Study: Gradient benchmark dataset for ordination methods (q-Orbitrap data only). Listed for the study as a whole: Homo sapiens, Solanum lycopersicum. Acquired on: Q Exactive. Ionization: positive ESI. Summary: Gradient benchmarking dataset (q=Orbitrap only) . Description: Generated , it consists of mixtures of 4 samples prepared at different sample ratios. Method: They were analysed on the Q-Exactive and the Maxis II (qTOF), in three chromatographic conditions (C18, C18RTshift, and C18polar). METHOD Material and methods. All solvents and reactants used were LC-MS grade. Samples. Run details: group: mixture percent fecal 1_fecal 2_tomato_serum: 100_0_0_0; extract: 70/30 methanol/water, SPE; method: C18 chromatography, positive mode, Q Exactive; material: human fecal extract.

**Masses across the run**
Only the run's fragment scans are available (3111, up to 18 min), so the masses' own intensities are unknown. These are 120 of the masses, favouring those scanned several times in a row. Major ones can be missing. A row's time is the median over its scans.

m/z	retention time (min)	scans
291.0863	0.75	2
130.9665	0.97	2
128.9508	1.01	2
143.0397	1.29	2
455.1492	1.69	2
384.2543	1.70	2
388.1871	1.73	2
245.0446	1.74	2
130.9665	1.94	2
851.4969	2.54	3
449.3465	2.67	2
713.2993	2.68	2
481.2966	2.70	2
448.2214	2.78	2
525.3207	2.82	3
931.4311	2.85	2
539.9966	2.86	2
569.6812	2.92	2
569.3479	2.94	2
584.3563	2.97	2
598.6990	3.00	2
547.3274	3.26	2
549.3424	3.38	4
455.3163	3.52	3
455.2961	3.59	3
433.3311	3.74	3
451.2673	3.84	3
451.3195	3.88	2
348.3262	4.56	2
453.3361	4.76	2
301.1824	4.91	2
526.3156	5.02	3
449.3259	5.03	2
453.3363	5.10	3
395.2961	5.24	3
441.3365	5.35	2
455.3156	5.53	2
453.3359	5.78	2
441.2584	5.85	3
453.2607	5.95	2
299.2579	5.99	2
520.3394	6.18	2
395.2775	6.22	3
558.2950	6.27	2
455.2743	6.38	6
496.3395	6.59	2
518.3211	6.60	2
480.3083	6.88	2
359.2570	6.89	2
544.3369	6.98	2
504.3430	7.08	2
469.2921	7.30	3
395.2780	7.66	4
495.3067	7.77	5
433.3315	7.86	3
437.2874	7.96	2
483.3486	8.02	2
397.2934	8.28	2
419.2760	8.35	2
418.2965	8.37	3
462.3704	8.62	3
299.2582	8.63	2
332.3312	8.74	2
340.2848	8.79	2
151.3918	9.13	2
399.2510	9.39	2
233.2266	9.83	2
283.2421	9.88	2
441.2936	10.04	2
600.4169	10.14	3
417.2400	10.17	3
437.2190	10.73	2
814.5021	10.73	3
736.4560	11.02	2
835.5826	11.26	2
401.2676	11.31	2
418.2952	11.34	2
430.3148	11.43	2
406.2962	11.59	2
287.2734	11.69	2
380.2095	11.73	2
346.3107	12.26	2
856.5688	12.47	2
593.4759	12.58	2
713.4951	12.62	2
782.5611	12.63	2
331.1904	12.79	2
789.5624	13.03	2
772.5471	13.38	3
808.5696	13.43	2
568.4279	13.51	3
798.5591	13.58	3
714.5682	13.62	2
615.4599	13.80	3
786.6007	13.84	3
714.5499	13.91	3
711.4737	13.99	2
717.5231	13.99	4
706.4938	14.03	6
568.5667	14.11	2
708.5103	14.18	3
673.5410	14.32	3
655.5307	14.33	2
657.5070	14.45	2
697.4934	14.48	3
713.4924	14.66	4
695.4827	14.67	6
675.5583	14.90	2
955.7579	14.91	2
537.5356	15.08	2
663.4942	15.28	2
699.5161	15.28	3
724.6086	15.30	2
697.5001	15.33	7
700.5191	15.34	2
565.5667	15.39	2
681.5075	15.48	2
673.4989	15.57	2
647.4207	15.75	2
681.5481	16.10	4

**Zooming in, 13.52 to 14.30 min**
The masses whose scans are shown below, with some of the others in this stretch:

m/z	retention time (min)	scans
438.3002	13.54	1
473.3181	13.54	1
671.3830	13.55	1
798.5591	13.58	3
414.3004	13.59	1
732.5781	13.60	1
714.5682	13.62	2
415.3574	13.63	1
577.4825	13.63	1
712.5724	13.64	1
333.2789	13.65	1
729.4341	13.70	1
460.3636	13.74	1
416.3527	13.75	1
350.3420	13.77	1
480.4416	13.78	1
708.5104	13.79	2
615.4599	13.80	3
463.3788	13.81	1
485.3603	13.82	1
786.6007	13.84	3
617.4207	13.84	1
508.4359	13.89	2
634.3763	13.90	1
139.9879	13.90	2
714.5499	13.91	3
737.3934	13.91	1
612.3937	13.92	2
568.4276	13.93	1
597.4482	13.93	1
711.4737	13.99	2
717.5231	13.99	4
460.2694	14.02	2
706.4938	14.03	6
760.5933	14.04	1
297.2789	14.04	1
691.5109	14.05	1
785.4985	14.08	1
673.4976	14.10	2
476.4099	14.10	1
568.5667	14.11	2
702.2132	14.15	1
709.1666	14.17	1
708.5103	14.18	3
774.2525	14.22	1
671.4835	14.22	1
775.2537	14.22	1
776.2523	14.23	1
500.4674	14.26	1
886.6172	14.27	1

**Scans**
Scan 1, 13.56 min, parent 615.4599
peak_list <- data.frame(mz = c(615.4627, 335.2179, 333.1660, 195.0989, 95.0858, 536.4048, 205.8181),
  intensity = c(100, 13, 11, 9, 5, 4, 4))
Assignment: Ion formula probably C36H64NaO6+. Confidence 0.82.
Fragment ions: 95.0858: C7H11+; 195.0989: C9H16NaO3+; 333.1660: C17H26NaO5+; 615.4627: C36H64NaO6+ precursor

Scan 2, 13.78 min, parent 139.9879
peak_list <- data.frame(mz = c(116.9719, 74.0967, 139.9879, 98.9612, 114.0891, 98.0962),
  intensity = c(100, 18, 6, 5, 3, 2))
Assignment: Likely inorganic or metal-containing ion. Confidence 0.80.

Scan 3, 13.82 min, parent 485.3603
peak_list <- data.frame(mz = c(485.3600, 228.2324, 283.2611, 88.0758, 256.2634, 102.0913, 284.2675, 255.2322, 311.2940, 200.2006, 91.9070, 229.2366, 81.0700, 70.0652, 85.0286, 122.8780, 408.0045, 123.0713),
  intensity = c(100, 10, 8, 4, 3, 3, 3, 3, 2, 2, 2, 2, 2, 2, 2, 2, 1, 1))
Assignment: By mass alone: 102.0913 C5H12NO+, 88.0758 C4H10NO+, 85.0286 C4H5O2+, 81.0700 C6H9+, 70.0652 C4H8N+.

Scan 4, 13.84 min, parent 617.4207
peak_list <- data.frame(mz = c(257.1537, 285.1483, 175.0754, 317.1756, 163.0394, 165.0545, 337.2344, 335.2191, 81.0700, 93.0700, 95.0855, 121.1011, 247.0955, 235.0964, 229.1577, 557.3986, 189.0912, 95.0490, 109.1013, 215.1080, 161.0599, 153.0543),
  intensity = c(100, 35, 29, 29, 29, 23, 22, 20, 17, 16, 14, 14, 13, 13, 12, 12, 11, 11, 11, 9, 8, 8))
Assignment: Precursor loses C2H4O2 to 557.3986. By mass alone: 153.0543 C8H9O3+, 109.1013 C8H13+, 95.0855 C7H11+, 95.0490 C6H7O+, 93.0700 C7H9+, 81.0700 C6H9+.

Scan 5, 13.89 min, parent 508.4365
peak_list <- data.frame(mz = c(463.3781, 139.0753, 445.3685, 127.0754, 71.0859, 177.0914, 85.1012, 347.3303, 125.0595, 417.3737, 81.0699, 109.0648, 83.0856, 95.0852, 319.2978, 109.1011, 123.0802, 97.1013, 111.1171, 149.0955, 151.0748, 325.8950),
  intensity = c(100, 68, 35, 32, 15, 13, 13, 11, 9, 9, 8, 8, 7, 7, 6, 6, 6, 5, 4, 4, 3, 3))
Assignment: Ion formula probably C31H58NO4+. Confidence 0.83.
Fragment ions: 71.0859: C5H11+; 81.0699: C6H9+; 83.0856: C6H11+; 85.1012: C6H13+; 95.0852: C7H11+; 97.1013: C7H13+; 109.0648: C7H9O+; 109.1011: C8H13+; 111.1171: C8H15+; 123.0802: C8H11O+; 125.0595: C7H9O2+; 127.0754: C7H11O2+; 139.0753: C8H11O2+; 149.0955: C10H13O+; 177.0914: C11H13O2+; 347.3303: C24H43O+; 417.3737: C28H49O2+ (loss of C3H9NO2); 445.3685: C29H49O3+; 463.3781: C29H51O4+ (loss of C2H7N)

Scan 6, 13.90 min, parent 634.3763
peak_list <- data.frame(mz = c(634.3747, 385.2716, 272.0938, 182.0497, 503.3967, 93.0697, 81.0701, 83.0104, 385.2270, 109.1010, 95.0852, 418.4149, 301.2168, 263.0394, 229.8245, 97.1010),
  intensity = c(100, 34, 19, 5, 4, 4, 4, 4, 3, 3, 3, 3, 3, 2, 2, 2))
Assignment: By mass alone: 109.1010 C8H13+, 97.1010 C7H13+, 95.0852 C7H11+, 93.0697 C7H9+, 81.0701 C6H9+.

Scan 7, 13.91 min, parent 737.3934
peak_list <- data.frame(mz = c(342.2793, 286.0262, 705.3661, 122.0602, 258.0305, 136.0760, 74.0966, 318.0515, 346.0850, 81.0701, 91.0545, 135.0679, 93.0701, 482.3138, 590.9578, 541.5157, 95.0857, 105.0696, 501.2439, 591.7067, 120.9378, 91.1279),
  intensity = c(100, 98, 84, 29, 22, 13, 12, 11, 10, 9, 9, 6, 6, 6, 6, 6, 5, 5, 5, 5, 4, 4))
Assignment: Precursor loses CH4O to 705.3661. By mass alone: 136.0760 C8H10NO+, 122.0602 C7H8NO+, 105.0696 C8H9+, 95.0857 C7H11+, 93.0701 C7H9+, 91.0545 C7H7+, 81.0701 C6H9+, 74.0966 C4H12N+.

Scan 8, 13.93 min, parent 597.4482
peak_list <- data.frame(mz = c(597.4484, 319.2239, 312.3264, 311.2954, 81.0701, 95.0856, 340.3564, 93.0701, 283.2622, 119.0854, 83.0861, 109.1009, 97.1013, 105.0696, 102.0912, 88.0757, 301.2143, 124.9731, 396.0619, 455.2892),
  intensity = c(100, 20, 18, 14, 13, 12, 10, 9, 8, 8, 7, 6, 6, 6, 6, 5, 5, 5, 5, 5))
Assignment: Ion formula probably C36H62NaO5+. This ion alone may not settle the call. Confidence 0.67.
Fragment ions: 81.0701: C6H9+; 83.0861: C6H11+; 93.0701: C7H9+; 95.0856: C7H11+; 97.1013: C7H13+; 105.0696: C8H9+; 109.1009: C8H13+; 119.0854: C9H11+; 283.2622: C18H35O2+; 301.2143: C18H30NaO2+; 311.2954: C20H39O2+; 319.2239: C18H32NaO3+; 597.4484: C36H62NaO5+ precursor

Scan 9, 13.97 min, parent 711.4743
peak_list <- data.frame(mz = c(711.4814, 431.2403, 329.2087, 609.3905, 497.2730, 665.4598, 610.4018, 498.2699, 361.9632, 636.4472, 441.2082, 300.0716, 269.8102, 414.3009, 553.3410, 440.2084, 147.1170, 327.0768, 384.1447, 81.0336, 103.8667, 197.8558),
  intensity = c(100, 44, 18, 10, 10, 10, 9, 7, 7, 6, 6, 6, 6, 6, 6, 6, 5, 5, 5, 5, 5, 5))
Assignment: By mass alone: 147.1170 C11H15+, 81.0336 C5H5O+.

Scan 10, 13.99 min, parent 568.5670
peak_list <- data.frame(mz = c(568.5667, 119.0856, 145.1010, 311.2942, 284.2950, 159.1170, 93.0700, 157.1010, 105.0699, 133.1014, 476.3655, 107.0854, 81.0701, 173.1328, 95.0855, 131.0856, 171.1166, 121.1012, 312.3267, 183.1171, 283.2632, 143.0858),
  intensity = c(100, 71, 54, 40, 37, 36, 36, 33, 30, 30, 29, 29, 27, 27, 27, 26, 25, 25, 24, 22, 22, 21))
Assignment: Ion formula probably C36H74NO3+. A better scan would help confirm this. Confidence 0.87.
Fragment ions: 81.0701: C6H9+; 93.0700: C7H9+; 95.0855: C7H11+; 105.0699: C8H9+; 107.0854: C8H11+; 119.0856: C9H11+; 131.0856: C10H11+; 145.1010: C11H13+; 159.1170: C12H15+; 173.1328: C13H17+; 283.2632: C18H35O2+; 284.2950: C18H38NO+; 311.2942: C20H39O2+; 312.3267: C20H42NO+; 568.5667: C36H74NO3+ precursor

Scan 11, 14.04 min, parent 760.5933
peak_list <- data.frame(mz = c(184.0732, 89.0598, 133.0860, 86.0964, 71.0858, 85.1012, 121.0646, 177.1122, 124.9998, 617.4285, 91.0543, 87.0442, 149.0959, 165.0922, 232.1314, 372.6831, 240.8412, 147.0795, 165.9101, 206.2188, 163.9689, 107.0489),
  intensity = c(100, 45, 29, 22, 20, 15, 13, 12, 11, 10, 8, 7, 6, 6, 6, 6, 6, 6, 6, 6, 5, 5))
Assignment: By mass alone: 149.0959 C10H13O+, 121.0646 C8H9O+, 107.0489 C7H7O+, 91.0543 C7H7+, 89.0598 C4H9O2+, 87.0442 C4H7O2+, 86.0964 C5H12N+, 85.1012 C6H13+, 71.0858 C5H11+.

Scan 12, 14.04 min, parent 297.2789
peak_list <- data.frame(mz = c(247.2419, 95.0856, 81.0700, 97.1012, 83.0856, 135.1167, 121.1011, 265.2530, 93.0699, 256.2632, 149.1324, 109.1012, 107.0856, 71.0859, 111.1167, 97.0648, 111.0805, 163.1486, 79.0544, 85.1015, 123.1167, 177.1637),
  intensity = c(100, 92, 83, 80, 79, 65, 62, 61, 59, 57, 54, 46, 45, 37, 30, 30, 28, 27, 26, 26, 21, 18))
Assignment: C19H37O2+; most likely C19H36O2 as [M+H]+. No structure assigned. Confidence 0.84.
Fragment ions: 71.0859: C5H11+; 79.0544: C6H7+; 81.0700: C6H9+; 83.0856: C6H11+; 85.1015: C6H13+; 93.0699: C7H9+; 95.0856: C7H11+; 97.0648: C6H9O+; 97.1012: C7H13+; 107.0856: C8H11+; 109.1012: C8H13+; 111.0805: C7H11O+; 111.1167: C8H15+; 149.1324: C11H17+; 163.1486: C12H19+; 247.2419: C18H31+; 265.2530: C18H33O+ (loss of CH4O)

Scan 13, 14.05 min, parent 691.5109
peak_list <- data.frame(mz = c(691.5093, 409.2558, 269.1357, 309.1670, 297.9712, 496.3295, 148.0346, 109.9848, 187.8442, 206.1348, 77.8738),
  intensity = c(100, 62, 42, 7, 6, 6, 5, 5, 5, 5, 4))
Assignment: Formula candidates: C39H72NaO8+ 0.16.

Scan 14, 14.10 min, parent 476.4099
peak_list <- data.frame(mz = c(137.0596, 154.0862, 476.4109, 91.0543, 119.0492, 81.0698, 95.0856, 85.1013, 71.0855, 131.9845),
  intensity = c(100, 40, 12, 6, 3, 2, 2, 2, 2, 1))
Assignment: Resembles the [M+H]+ spectrum of a known compound (CCCCCCCCCCCCCCCCCCCCCC(=O)NCCc1ccc(O)c(OC)c1, m/z 490.4255); the precursor differs by -CH2. (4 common, 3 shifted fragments) So [M+H]+ of C30H53NO3. Most simply one CH2 fewer (demethylated form or lower homolog), position undetermined.
Fragment ions: 71.0855: C5H11+; 81.0698: C6H9+; 85.1013: C6H13+; 91.0543: C7H7+; 95.0856: C7H11+; 119.0492: C8H7O+; 137.0596: C8H9O2+; 154.0862: C8H12NO2+; 476.4109: C30H54NO3+ precursor

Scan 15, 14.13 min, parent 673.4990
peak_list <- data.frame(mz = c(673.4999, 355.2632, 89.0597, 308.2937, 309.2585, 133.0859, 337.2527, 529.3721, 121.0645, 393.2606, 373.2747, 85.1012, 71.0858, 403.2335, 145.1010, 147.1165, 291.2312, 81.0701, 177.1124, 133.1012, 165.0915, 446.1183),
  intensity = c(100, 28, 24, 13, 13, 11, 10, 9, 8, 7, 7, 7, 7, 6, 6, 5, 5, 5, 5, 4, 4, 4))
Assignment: By mass alone: 165.0915 C10H13O2+, 147.1165 C11H15+, 145.1010 C11H13+, 121.0645 C8H9O+, 89.0597 C4H9O2+, 85.1012 C6H13+, 81.0701 C6H9+, 71.0858 C5H11+. Formula candidates: C36H69N2O9+ 0.12.

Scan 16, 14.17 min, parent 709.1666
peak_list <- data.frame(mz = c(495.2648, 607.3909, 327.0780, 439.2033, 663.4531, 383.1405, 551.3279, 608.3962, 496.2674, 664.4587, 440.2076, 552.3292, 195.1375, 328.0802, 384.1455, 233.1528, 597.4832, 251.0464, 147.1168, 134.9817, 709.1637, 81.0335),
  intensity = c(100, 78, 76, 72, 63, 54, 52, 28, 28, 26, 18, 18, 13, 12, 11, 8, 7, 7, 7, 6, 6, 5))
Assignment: By mass alone: 147.1168 C11H15+, 81.0335 C5H5O+.

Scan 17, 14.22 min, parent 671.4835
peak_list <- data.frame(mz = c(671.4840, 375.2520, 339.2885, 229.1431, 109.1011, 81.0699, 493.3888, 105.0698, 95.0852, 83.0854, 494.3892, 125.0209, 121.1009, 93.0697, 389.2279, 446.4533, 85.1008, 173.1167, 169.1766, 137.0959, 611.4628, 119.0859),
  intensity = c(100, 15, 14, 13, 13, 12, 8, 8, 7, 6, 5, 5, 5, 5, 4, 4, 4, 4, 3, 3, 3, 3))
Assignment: Precursor loses C2H4O2 to 611.4628. By mass alone: 137.0959 C9H13O+, 119.0859 C9H11+, 109.1011 C8H13+, 105.0698 C8H9+, 95.0852 C7H11+, 93.0697 C7H9+, 85.1008 C6H13+, 83.0854 C6H11+, 81.0699 C6H9+.

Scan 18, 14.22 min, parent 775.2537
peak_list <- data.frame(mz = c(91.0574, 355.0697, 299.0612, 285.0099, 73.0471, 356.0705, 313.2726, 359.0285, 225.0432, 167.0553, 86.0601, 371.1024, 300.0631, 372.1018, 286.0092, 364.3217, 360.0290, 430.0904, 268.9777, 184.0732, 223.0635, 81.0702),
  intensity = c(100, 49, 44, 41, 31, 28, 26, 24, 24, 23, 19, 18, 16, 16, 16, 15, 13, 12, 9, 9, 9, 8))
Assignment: Likely siloxane background ion. Confidence 0.95.

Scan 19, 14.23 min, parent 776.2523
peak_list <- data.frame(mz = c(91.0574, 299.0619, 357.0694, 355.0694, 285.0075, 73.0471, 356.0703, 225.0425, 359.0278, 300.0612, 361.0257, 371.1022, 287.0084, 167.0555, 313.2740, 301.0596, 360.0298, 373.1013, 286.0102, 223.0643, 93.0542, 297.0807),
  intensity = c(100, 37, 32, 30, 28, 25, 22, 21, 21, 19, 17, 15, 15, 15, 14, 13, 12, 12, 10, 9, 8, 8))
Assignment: Likely siloxane background ion. Confidence 0.95.

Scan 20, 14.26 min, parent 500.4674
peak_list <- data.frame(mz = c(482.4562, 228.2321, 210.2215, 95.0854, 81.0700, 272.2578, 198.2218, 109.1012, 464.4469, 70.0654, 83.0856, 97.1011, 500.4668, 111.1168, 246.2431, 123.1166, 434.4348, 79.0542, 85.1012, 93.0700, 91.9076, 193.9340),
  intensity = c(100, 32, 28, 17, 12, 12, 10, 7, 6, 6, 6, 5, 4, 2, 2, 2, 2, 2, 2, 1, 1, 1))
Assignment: C30H62NO4+; most likely C30H61NO4 as [M+H]+. No structure assigned. Confidence 1.00. Class: Sphingolipids.
Fragment ions: 70.0654: C4H8N+; 81.0700: C6H9+; 83.0856: C6H11+; 95.0854: C7H11+; 97.1011: C7H13+; 109.1012: C8H13+; 198.2218: C13H28N+; 210.2215: C14H28N+; 228.2321: C14H30NO+; 272.2578: C16H34NO2+; 464.4469: C30H58NO2+ (loss of 2 H2O); 482.4562: C30H60NO3+ (loss of H2O); 500.4668: C30H62NO4+ precursor

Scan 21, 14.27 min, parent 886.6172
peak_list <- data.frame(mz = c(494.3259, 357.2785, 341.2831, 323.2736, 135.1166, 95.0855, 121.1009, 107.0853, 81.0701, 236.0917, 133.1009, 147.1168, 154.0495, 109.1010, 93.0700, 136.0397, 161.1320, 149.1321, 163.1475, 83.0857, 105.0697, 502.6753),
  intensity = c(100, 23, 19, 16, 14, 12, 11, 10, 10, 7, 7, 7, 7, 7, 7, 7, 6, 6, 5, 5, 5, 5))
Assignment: By mass alone: 163.1475 C12H19+, 161.1320 C12H17+, 154.0495 C7H8NO3+, 149.1321 C11H17+, 147.1168 C11H15+, 109.1010 C8H13+, 107.0853 C8H11+, 95.0855 C7H11+, 93.0700 C7H9+, 83.0857 C6H11+, 81.0701 C6H9+.

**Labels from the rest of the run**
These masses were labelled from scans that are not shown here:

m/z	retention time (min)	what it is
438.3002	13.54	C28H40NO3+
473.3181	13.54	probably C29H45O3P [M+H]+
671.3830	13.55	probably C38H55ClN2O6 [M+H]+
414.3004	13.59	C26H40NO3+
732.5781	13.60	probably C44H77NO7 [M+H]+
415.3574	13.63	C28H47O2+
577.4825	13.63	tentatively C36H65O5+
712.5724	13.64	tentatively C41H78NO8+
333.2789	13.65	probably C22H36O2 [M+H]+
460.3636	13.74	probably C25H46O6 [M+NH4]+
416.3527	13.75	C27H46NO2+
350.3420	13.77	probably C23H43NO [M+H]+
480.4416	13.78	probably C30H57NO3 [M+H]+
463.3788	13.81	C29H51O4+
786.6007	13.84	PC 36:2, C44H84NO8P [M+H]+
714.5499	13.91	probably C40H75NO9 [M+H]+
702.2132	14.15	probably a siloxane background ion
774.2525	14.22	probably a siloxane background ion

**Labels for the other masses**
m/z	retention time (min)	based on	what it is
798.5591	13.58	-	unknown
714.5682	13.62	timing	probably [M+H-H2O]+ of the molecule that gives 732.5781 (C44H77NO7)
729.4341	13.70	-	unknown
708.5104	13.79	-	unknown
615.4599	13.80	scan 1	tentatively C36H64NaO6+
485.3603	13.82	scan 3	unknown
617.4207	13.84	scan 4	unknown
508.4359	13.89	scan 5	tentatively C31H58NO4+
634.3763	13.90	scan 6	unknown
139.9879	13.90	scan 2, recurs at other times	probably an inorganic or metal-containing ion (perhaps background, or a peak's tail)
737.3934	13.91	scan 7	unknown
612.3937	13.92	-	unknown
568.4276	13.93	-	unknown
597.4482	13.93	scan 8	tentatively C36H62NaO5+
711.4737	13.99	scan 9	unknown
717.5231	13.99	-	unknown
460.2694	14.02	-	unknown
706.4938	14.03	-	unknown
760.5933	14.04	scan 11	unknown
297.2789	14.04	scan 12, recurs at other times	probably C19H36O2 [M+H]+ (perhaps background, or a peak's tail)
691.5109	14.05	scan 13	unknown
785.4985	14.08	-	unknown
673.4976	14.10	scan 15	unknown
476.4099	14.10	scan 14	probably C30H53NO3 [M+H]+
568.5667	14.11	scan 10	tentatively C36H74NO3+
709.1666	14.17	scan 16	unknown
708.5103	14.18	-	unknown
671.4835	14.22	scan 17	unknown
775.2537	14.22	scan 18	probably a siloxane background ion
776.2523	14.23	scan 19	probably a siloxane background ion
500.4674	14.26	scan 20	probably C30H61NO4 [M+H]+
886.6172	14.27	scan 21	unknown

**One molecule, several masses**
- At 13.60 min, 2 masses probably come from one molecule, C44H77NO7: 732.5781 [M+H]+ and 714.5682 [M+H-H2O]+.